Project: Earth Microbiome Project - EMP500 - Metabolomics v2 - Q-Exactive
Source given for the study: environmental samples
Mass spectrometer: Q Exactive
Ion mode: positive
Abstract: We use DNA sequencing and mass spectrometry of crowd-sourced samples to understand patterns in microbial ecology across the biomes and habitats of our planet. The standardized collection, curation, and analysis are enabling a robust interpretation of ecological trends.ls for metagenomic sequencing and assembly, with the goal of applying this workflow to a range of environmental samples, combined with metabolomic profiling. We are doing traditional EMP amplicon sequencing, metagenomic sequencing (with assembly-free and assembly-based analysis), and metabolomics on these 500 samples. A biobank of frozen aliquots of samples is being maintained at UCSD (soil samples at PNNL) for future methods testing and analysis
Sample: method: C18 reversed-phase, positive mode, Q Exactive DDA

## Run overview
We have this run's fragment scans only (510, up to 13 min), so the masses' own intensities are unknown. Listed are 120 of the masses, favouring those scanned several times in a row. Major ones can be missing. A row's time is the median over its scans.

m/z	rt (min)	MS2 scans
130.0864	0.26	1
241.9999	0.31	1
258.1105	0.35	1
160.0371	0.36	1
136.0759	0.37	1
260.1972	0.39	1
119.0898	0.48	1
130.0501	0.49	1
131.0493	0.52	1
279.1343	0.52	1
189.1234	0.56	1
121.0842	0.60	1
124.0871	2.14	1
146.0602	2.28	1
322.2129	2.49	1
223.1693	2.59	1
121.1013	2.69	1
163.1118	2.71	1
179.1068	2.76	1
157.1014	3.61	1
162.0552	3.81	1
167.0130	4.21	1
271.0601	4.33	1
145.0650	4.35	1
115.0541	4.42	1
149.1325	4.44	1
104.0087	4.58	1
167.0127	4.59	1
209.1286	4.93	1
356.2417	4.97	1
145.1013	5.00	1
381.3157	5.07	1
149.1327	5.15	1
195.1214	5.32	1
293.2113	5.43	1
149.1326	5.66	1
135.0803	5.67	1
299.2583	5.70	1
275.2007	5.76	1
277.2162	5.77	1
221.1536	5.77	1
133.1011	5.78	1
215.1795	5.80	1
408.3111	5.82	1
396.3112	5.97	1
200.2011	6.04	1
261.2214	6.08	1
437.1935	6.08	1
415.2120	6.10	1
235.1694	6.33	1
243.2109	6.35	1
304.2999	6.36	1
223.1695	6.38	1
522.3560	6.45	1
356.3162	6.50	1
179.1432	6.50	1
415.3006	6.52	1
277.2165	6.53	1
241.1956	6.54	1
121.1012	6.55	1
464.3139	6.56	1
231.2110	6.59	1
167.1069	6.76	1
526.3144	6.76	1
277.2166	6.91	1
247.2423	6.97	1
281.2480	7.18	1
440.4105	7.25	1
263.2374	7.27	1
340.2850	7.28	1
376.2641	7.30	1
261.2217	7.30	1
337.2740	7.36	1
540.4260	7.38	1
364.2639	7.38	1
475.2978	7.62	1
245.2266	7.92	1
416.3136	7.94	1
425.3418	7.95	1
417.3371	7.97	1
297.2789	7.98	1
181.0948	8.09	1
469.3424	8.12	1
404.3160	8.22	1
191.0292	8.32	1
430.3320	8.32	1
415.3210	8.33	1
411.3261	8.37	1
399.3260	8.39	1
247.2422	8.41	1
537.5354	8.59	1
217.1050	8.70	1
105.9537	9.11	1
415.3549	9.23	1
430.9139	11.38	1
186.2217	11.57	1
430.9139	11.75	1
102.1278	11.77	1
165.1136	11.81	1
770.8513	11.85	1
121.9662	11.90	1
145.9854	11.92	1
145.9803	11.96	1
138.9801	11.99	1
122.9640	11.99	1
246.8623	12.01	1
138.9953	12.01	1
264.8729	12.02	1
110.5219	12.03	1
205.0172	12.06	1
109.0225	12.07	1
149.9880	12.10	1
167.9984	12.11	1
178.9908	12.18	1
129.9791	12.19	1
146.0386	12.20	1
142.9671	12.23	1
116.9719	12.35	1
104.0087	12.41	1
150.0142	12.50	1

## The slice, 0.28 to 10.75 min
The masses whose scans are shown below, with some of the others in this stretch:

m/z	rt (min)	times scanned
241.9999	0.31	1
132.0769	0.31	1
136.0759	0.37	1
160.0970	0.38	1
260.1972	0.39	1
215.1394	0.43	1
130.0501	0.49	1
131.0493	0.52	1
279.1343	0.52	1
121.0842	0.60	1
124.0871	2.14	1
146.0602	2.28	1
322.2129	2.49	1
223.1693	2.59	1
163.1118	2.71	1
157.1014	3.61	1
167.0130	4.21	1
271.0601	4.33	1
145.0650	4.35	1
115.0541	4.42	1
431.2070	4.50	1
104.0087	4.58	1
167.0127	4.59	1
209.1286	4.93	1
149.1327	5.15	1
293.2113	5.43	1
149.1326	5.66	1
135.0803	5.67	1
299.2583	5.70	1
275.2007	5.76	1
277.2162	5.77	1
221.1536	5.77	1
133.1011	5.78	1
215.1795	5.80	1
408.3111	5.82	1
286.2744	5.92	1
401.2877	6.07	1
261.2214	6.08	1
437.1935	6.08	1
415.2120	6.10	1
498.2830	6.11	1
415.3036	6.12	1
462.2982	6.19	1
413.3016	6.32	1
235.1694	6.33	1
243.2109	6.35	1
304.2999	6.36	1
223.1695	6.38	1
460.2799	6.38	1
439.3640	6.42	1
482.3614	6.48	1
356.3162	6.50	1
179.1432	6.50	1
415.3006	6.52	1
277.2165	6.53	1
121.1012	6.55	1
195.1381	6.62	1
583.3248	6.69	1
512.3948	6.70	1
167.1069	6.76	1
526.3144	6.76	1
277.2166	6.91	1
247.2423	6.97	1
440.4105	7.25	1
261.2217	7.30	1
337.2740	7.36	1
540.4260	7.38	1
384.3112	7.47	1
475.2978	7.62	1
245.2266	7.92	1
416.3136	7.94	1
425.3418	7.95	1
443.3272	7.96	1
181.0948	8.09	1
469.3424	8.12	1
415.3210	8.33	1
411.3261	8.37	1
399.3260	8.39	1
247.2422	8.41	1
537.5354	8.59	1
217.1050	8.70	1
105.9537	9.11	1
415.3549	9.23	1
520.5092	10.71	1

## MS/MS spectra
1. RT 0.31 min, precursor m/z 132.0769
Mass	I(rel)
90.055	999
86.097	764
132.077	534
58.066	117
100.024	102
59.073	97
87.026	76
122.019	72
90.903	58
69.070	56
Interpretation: Best structure, with high confidence: Creatine, CN(CC(=O)O)C(=N)N (C4H9N3O2, [M+H]+). (p = 0.92). Likely class: Carboxylic acids and derivatives.
Possible structures for C4H9N3O2 [M+H]+ (probability):
  Creatine, CN(CC(=O)O)C(=N)N, p=92%
  not listed, p=8%
Fragment ions:
  58.066 = C3H8N+
  90.055 = C3H8NO2+
  132.077 = C4H10N3O2+ precursor

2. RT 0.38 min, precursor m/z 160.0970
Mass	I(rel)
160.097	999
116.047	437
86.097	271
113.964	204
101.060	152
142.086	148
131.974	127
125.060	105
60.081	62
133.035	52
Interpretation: The ion is C7H14NO3+. (p = 0.98).
Fragment ions:
  60.081 = C3H10N+
  86.097 = C5H12N+
  101.060 = C5H9O2+
  125.060 = C7H9O2+
  142.086 = C7H12NO2+
  160.097 = C7H14NO3+ precursor

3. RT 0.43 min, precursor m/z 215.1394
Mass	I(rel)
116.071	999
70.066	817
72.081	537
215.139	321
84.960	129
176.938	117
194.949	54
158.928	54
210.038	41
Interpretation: Likely formula C10H18N2O3 ([M+H]+, ion C10H19N2O3+). (p = 1.00).
Possible structures for C10H18N2O3 [M+H]+ (probability):
  Valylproline, CC(C)C(N)C(=O)N1CCCC1C(=O)O, p=13%
  1-[(2S)-2-aminopentanoyl]pyrrolidine-2-carboxylic acid, CCCC(N)C(=O)N1CCCC1C(=O)O (in silico), p=5%
  not listed, p=82%
Fragment ions:
  70.066 = C4H8N+
  72.081 = C4H10N+
  116.071 = C5H10NO2+
  215.139 = C10H19N2O3+ precursor

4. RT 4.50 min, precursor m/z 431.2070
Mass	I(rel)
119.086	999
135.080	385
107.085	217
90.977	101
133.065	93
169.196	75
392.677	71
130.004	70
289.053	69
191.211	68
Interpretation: The ion is C24H31O7+. (p = 0.98).
Fragment ions:
  107.085 = C8H11+
  119.086 = C9H11+
  133.065 = C9H9O+
  135.080 = C9H11O+
  169.196 = C12H25+

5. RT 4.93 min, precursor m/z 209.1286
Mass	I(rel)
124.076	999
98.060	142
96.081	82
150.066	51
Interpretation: The ion is C11H17N2O2+. (p = 0.98).
Fragment ions:
  96.081 = C6H10N+
  98.060 = C5H8NO+
  124.076 = C7H10NO+

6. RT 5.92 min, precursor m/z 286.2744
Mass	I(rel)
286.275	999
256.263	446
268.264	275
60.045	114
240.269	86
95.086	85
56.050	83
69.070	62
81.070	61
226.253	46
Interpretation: The ion is C17H36NO2+. (p = 1.00).
Fragment ions:
  56.050 = C3H6N+
  60.045 = C2H6NO+
  69.070 = C5H9+
  81.070 = C6H9+
  95.086 = C7H11+
  226.253 = C15H32N+
  240.269 = C16H34N+
  256.263 = C16H34NO+
  268.264 = C17H34NO+
  286.275 = C17H36NO2+ precursor

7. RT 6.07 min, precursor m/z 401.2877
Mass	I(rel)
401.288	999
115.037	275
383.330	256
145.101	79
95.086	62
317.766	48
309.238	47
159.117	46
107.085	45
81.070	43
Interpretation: Likely formula C20H42O6 ([M+Na]+, ion C20H42NaO6+). A better scan would help confirm this. (p = 0.80).
Fragment ions:
  81.070 = C6H9+
  95.086 = C7H11+
  107.085 = C8H11+
  115.037 = C3H8NaO3+
  145.101 = C11H13+
  159.117 = C12H15+
  401.288 = C20H42NaO6+ precursor

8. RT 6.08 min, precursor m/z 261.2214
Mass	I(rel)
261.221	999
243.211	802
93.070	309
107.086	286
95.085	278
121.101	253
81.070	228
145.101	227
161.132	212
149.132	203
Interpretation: Tentatively the lipid FA 18:3 (C18H30O2, [M+H-H2O]+). (p = 0.54).
Fragment ions:
  81.070 = C6H9+
  93.070 = C7H9+
  95.085 = C7H11+
  107.086 = C8H11+
  121.101 = C9H13+
  145.101 = C11H13+
  149.132 = C11H17+
  161.132 = C12H17+
  243.211 = C18H27+
  261.221 = C18H29O+ precursor

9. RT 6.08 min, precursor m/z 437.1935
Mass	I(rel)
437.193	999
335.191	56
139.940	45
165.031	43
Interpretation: Ion formula probably C24H30NaO6+. A better scan would help confirm this.

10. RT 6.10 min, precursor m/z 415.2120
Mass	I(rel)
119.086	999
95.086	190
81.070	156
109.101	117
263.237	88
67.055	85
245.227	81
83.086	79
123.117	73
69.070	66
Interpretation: Ion formula probably C24H31O6+. (p = 0.86).
Fragment ions:
  67.055 = C5H7+
  69.070 = C5H9+
  81.070 = C6H9+
  83.086 = C6H11+
  95.086 = C7H11+
  109.101 = C8H13+
  119.086 = C9H11+
  123.117 = C9H15+

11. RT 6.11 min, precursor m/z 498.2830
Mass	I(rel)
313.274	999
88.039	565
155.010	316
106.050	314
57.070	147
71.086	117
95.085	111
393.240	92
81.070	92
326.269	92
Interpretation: Tentatively the lipid LPS 16:0 (C22H44NO9P, [M+H]+). (p = 0.60).
Fragment ions:
  57.070 = C4H9+
  71.086 = C5H11+
  81.070 = C6H9+
  88.039 = C3H6NO2+
  95.085 = C7H11+
  106.050 = C3H8NO3+
  155.010 = C3H8O5P+
  313.274 = C19H37O3+
  326.269 = C19H36NO3+
  393.240 = C19H38O6P+

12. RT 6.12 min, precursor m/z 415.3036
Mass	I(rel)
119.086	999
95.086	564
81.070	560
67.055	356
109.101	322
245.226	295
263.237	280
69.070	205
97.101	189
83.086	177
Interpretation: Small ions: 119.086 C9H11+, 109.101 C8H13+, 97.101 C7H13+, 95.086 C7H11+, 83.086 C6H11+, 81.070 C6H9+, 69.070 C5H9+, 67.055 C5H7+.

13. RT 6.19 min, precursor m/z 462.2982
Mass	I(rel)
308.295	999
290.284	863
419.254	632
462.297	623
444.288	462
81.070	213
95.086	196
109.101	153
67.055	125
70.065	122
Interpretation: Likely the lipid LPE O-18:3 (C23H44NO6P, [M+H]+). (p = 0.81).
Fragment ions:
  67.055 = C5H7+
  70.065 = C4H8N+
  81.070 = C6H9+
  95.086 = C7H11+
  109.101 = C8H13+
  290.284 = C20H36N+
  308.295 = C20H38NO+
  444.288 = C23H43NO5P+
  462.297 = C23H45NO6P+ precursor

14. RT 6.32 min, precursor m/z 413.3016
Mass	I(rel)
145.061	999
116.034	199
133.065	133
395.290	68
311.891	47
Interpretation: Ion formula probably C22H41N2O5+. (p = 0.79). Likely class: Carboxylic acids and derivatives.
Fragment ions:
  116.034 = C4H6NO3+
  133.065 = C9H9O+
  145.061 = C5H9N2O3+
  395.290 = C22H39N2O4+

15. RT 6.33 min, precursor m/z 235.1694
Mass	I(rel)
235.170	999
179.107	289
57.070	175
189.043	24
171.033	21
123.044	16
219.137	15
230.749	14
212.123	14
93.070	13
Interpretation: [M+H]+ of C15H22O2, probably 3,5-Ditert-butyl-4-hydroxybenzaldehyde, CC(C)(C)c1cc(C=O)cc(C(C)(C)C)c1O. (p = 0.87).
Possible structures for C15H22O2 [M+H]+ (probability):
  3,5-Ditert-butyl-4-hydroxybenzaldehyde, CC(C)(C)c1cc(C=O)cc(C(C)(C)C)c1O, p=87%
  3,5-Di-tert-butylsalicylaldehyde, CC(C)(C)c1cc(C=O)c(O)c(C(C)(C)C)c1, p=6%
  not listed, p=7%
Fragment ions:
  57.070 = C4H9+
  93.070 = C7H9+
  123.044 = C7H7O2+
  179.107 = C11H15O2+
  219.137 = C14H19O2+
  235.170 = C15H23O2+ precursor

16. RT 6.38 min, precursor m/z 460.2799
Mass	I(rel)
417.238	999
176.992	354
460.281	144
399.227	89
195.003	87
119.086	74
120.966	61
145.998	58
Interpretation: Tentatively the lipid LPE O-16:1 (C21H44NO6P, [M+Na]+). (p = 0.54).
Fragment ions:
  119.086 = C9H11+
  145.998 = C2H6NNaO3P+
  176.992 = C3H7NaO5P+
  195.003 = C3H9NaO6P+
  399.227 = C19H37NaO5P+
  417.238 = C19H39NaO6P+
  460.281 = C21H44NNaO6P+ precursor

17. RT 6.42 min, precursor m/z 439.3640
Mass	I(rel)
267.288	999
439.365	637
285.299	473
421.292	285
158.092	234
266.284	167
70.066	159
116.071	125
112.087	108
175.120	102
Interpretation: Ion formula probably C24H47N4O3+. A better scan would help confirm this.

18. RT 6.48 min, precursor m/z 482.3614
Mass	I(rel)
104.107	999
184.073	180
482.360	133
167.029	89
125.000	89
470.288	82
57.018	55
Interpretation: Likely the lipid LPC O-16:0 (C24H52NO6P, [M+H]+). (p = 0.82).
Fragment ions:
  104.107 = C5H14NO+
  125.000 = C2H6O4P+
  184.073 = C5H15NO4P+
  482.360 = C24H53NO6P+ precursor

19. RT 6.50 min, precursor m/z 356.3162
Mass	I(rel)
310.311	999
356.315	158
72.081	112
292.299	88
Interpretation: Tentatively N-Hexadecyl-hydroxyproline, CCCCCCCCCCCCCCCCN1CC(O)CC1C(=O)O or a related isomer (C21H41NO3, [M+H]+). (p = 0.53).
Possible structures for C21H41NO3 [M+H]+ (probability):
  N-Hexadecyl-hydroxyproline, CCCCCCCCCCCCCCCCN1CC(O)CC1C(=O)O, p=35%
  not listed, p=65%
Fragment ions:
  72.081 = C4H10N+
  310.311 = C20H40NO+
  356.315 = C21H42NO3+ precursor

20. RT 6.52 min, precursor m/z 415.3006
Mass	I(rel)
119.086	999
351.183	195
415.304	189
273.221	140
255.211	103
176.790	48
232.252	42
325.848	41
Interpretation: Tentative formulas, best first: C30H39O+ 0.62. If C30H39O+: assigned ions: 273.221 C19H29O+, 255.211 C19H27+, 119.086 C9H11+.

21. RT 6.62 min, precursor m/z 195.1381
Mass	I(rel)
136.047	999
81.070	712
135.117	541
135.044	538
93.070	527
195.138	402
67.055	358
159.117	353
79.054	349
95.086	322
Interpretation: The ion is C12H19O2+. (p = 0.97).
Fragment ions:
  67.055 = C5H7+
  79.054 = C6H7+
  81.070 = C6H9+
  93.070 = C7H9+
  95.086 = C7H11+
  135.117 = C10H15+
  159.117 = C12H15+
  195.138 = C12H19O2+ precursor

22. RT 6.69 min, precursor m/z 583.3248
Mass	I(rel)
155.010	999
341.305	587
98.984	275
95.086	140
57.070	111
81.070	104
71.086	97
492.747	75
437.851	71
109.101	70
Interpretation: Likely the lipid LPI 18:0 (C27H53O12P, [M+H-H2O]+). (p = 0.80).
Fragment ions:
  57.070 = C4H9+
  71.086 = C5H11+
  81.070 = C6H9+
  95.086 = C7H11+
  98.984 = H4O4P+
  109.101 = C8H13+
  155.010 = C3H8O5P+
  341.305 = C21H41O3+

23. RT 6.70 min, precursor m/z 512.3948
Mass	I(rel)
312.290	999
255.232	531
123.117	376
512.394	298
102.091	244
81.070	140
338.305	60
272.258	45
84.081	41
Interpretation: Ion formula probably C29H54NO6+. (p = 0.77).
Fragment ions:
  81.070 = C6H9+
  84.081 = C5H10N+
  102.091 = C5H12NO+
  123.117 = C9H15+
  255.232 = C16H31O2+
  272.258 = C16H34NO2+
  312.290 = C19H38NO2+
  338.305 = C21H40NO2+
  512.394 = C29H54NO6+ precursor

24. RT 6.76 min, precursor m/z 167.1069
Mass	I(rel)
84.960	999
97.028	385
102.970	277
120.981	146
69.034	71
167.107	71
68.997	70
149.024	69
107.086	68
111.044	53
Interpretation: The ion is C10H15O2+. Some main peaks are unassigned, so the spectrum may be mixed.

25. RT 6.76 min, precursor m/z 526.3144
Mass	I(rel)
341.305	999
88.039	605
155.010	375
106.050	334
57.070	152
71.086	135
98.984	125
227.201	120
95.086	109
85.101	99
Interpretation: Tentatively the lipid LPS 18:0 (C24H48NO9P, [M+H]+). (p = 0.70).
Fragment ions:
  57.070 = C4H9+
  71.086 = C5H11+
  85.101 = C6H13+
  88.039 = C3H6NO2+
  95.086 = C7H11+
  98.984 = H4O4P+
  106.050 = C3H8NO3+
  155.010 = C3H8O5P+
  227.201 = C14H27O2+
  341.305 = C21H41O3+

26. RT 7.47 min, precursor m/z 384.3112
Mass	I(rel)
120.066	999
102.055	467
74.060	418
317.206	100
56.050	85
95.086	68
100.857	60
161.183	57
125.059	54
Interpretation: C22H41NO4, seen as [M+H]+: FA 18:1 amide of threonine.
Fragment ions:
  56.050 = C3H6N+
  74.060 = C3H8NO+
  95.086 = C7H11+
  102.055 = C4H8NO2+
  120.066 = C4H10NO3+

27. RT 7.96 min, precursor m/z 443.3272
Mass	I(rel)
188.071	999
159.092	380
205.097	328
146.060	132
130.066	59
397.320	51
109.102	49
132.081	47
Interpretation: Putatively C16:0 N-Acyl Tryptophan (C27H42N2O3, [M+H]+): C(CCCCCCCCCCC)CCCC(=O)NC(Cc1c[nH]c2ccccc12)C(=O)O Branching and double-bond position are not determined by this spectrum.
Fragment ions:
  109.102 = C8H13+
  130.066 = C9H8N+
  132.081 = C9H10N+
  146.060 = C9H8NO+
  159.092 = C10H11N2+
  188.071 = C11H10NO2+
  205.097 = C11H13N2O2+

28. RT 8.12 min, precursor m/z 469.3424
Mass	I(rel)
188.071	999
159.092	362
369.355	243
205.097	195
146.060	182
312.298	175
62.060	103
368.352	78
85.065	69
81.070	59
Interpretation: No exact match. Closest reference: FA 16:1 amide of tryptophan ([M+H]+ 441.3112), shifted by +28.0313 (+C2H4). That gives C29H44N2O3 ([M+H]+). Reads as C2H4 more (chain two carbons longer, or two methyls). The link is tentative.
Fragment ions:
  62.060 = C2H8NO+
  81.070 = C6H9+
  85.065 = C5H9O+
  146.060 = C9H8NO+
  159.092 = C10H11N2+
  188.071 = C11H10NO2+
  205.097 = C11H13N2O2+

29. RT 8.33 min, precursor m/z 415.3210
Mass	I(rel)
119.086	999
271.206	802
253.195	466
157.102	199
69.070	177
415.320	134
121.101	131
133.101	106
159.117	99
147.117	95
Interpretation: Tentative: diosgenin (C27H42O3, [M+H]+), CC1CCC2(OC1)OC1CC3C4CC=C5CC(O)CCC5(C)C4CCC3(C)C1C2C, or a close isomer.
Fragment ions:
  69.070 = C5H9+
  119.086 = C9H11+
  121.101 = C9H13+
  133.101 = C10H13+
  147.117 = C11H15+
  157.102 = C12H13+
  159.117 = C12H15+
  253.195 = C19H25+
  271.206 = C19H27O+
  415.320 = C27H43O3+ precursor

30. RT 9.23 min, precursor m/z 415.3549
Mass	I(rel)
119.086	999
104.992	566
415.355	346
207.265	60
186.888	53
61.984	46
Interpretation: The ion is C26H48NaO2+. This ion alone may not settle the call. (p = 0.95).
Fragment ions:
  119.086 = C9H11+
  415.355 = C26H48NaO2+ precursor

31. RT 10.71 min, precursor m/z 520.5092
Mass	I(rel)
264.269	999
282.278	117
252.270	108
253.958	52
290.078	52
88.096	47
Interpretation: Level 3: Cer 18:1;O2/16:0 | C34H67NO3 | [M+H-H2O]+.
Fragment ions:
  252.270 = C17H34N+
  264.269 = C18H34N+

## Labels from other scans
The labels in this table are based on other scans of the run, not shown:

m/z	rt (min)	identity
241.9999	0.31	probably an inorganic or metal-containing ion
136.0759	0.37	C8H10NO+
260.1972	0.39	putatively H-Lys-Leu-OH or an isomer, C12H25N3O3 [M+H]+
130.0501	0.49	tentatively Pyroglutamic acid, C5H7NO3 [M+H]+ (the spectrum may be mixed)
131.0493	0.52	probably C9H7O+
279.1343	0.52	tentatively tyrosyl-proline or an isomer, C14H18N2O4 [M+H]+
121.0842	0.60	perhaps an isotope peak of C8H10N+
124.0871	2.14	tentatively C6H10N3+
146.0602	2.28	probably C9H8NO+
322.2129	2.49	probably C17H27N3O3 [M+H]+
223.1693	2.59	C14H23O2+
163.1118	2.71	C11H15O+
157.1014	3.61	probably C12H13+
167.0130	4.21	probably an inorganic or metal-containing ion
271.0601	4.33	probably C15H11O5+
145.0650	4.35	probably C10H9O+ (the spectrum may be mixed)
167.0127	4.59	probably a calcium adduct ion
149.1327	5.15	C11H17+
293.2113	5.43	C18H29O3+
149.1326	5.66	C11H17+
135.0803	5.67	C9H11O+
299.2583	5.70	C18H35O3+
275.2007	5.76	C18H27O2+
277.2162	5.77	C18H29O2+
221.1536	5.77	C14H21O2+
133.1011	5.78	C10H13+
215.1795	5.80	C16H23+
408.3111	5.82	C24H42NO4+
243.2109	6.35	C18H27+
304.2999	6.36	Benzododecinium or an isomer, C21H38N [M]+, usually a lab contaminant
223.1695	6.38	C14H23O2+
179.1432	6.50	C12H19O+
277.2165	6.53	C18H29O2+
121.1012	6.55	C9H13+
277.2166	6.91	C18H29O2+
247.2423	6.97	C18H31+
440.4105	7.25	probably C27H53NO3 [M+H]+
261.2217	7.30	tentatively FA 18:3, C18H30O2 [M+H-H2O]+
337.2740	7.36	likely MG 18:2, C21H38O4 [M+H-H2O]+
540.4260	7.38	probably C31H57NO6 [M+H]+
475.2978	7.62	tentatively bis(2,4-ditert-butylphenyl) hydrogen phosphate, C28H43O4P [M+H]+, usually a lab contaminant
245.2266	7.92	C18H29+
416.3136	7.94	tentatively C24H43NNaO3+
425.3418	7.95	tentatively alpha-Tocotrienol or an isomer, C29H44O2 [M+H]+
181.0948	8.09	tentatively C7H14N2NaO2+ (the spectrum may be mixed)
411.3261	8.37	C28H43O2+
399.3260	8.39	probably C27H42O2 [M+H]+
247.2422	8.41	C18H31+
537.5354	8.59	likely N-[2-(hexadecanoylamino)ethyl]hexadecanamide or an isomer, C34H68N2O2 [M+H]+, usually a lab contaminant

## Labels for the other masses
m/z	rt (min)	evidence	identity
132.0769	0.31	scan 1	Creatine, C4H9N3O2 [M+H]+
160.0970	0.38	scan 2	C7H14NO3+
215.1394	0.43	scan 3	probably C10H18N2O3 [M+H]+
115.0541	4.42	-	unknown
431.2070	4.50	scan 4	C24H31O7+
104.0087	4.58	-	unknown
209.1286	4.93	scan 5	C11H17N2O2+
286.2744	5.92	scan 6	C17H36NO2+
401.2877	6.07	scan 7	probably C20H42O6 [M+Na]+
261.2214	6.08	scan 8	tentatively FA 18:3, C18H30O2 [M+H-H2O]+
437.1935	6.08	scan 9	tentatively C24H30NaO6+
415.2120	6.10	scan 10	tentatively C24H31O6+
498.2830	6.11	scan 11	tentatively LPS 16:0, C22H44NO9P [M+H]+
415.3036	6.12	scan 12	unknown
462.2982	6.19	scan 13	likely LPE O-18:3, C23H44NO6P [M+H]+
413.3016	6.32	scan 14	tentatively C22H41N2O5+
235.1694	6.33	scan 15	likely 3,5-Ditert-butyl-4-hydroxybenzaldehyde, C15H22O2 [M+H]+, usually a lab contaminant
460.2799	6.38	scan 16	tentatively LPE O-16:1, C21H44NO6P [M+Na]+
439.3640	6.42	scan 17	tentatively C24H47N4O3+
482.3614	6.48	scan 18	likely LPC O-16:0, C24H52NO6P [M+H]+
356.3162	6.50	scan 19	tentatively N-Hexadecyl-hydroxyproline or an isomer, C21H41NO3 [M+H]+
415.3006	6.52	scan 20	unknown
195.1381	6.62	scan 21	C12H19O2+
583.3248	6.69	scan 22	likely LPI 18:0, C27H53O12P [M+H-H2O]+
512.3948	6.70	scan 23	tentatively C29H54NO6+
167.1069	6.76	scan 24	probably C10H15O2+ (the spectrum may be mixed)
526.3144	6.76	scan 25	tentatively LPS 18:0, C24H48NO9P [M+H]+
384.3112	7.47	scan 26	putatively FA 18:1 amide of threonine, C22H41NO4 [M+H]+
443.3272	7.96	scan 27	putatively C16:0 N-Acyl Tryptophan or an isomer, C27H42N2O3 [M+H]+
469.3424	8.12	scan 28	probably C29H44N2O3 [M+H]+
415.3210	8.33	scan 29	tentatively diosgenin or an isomer, C27H42O3 [M+H]+
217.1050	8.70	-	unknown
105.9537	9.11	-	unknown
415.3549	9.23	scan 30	probably C26H48NaO2+
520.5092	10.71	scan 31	Cer 18:1;O2/16:0, C34H67NO3 [M+H-H2O]+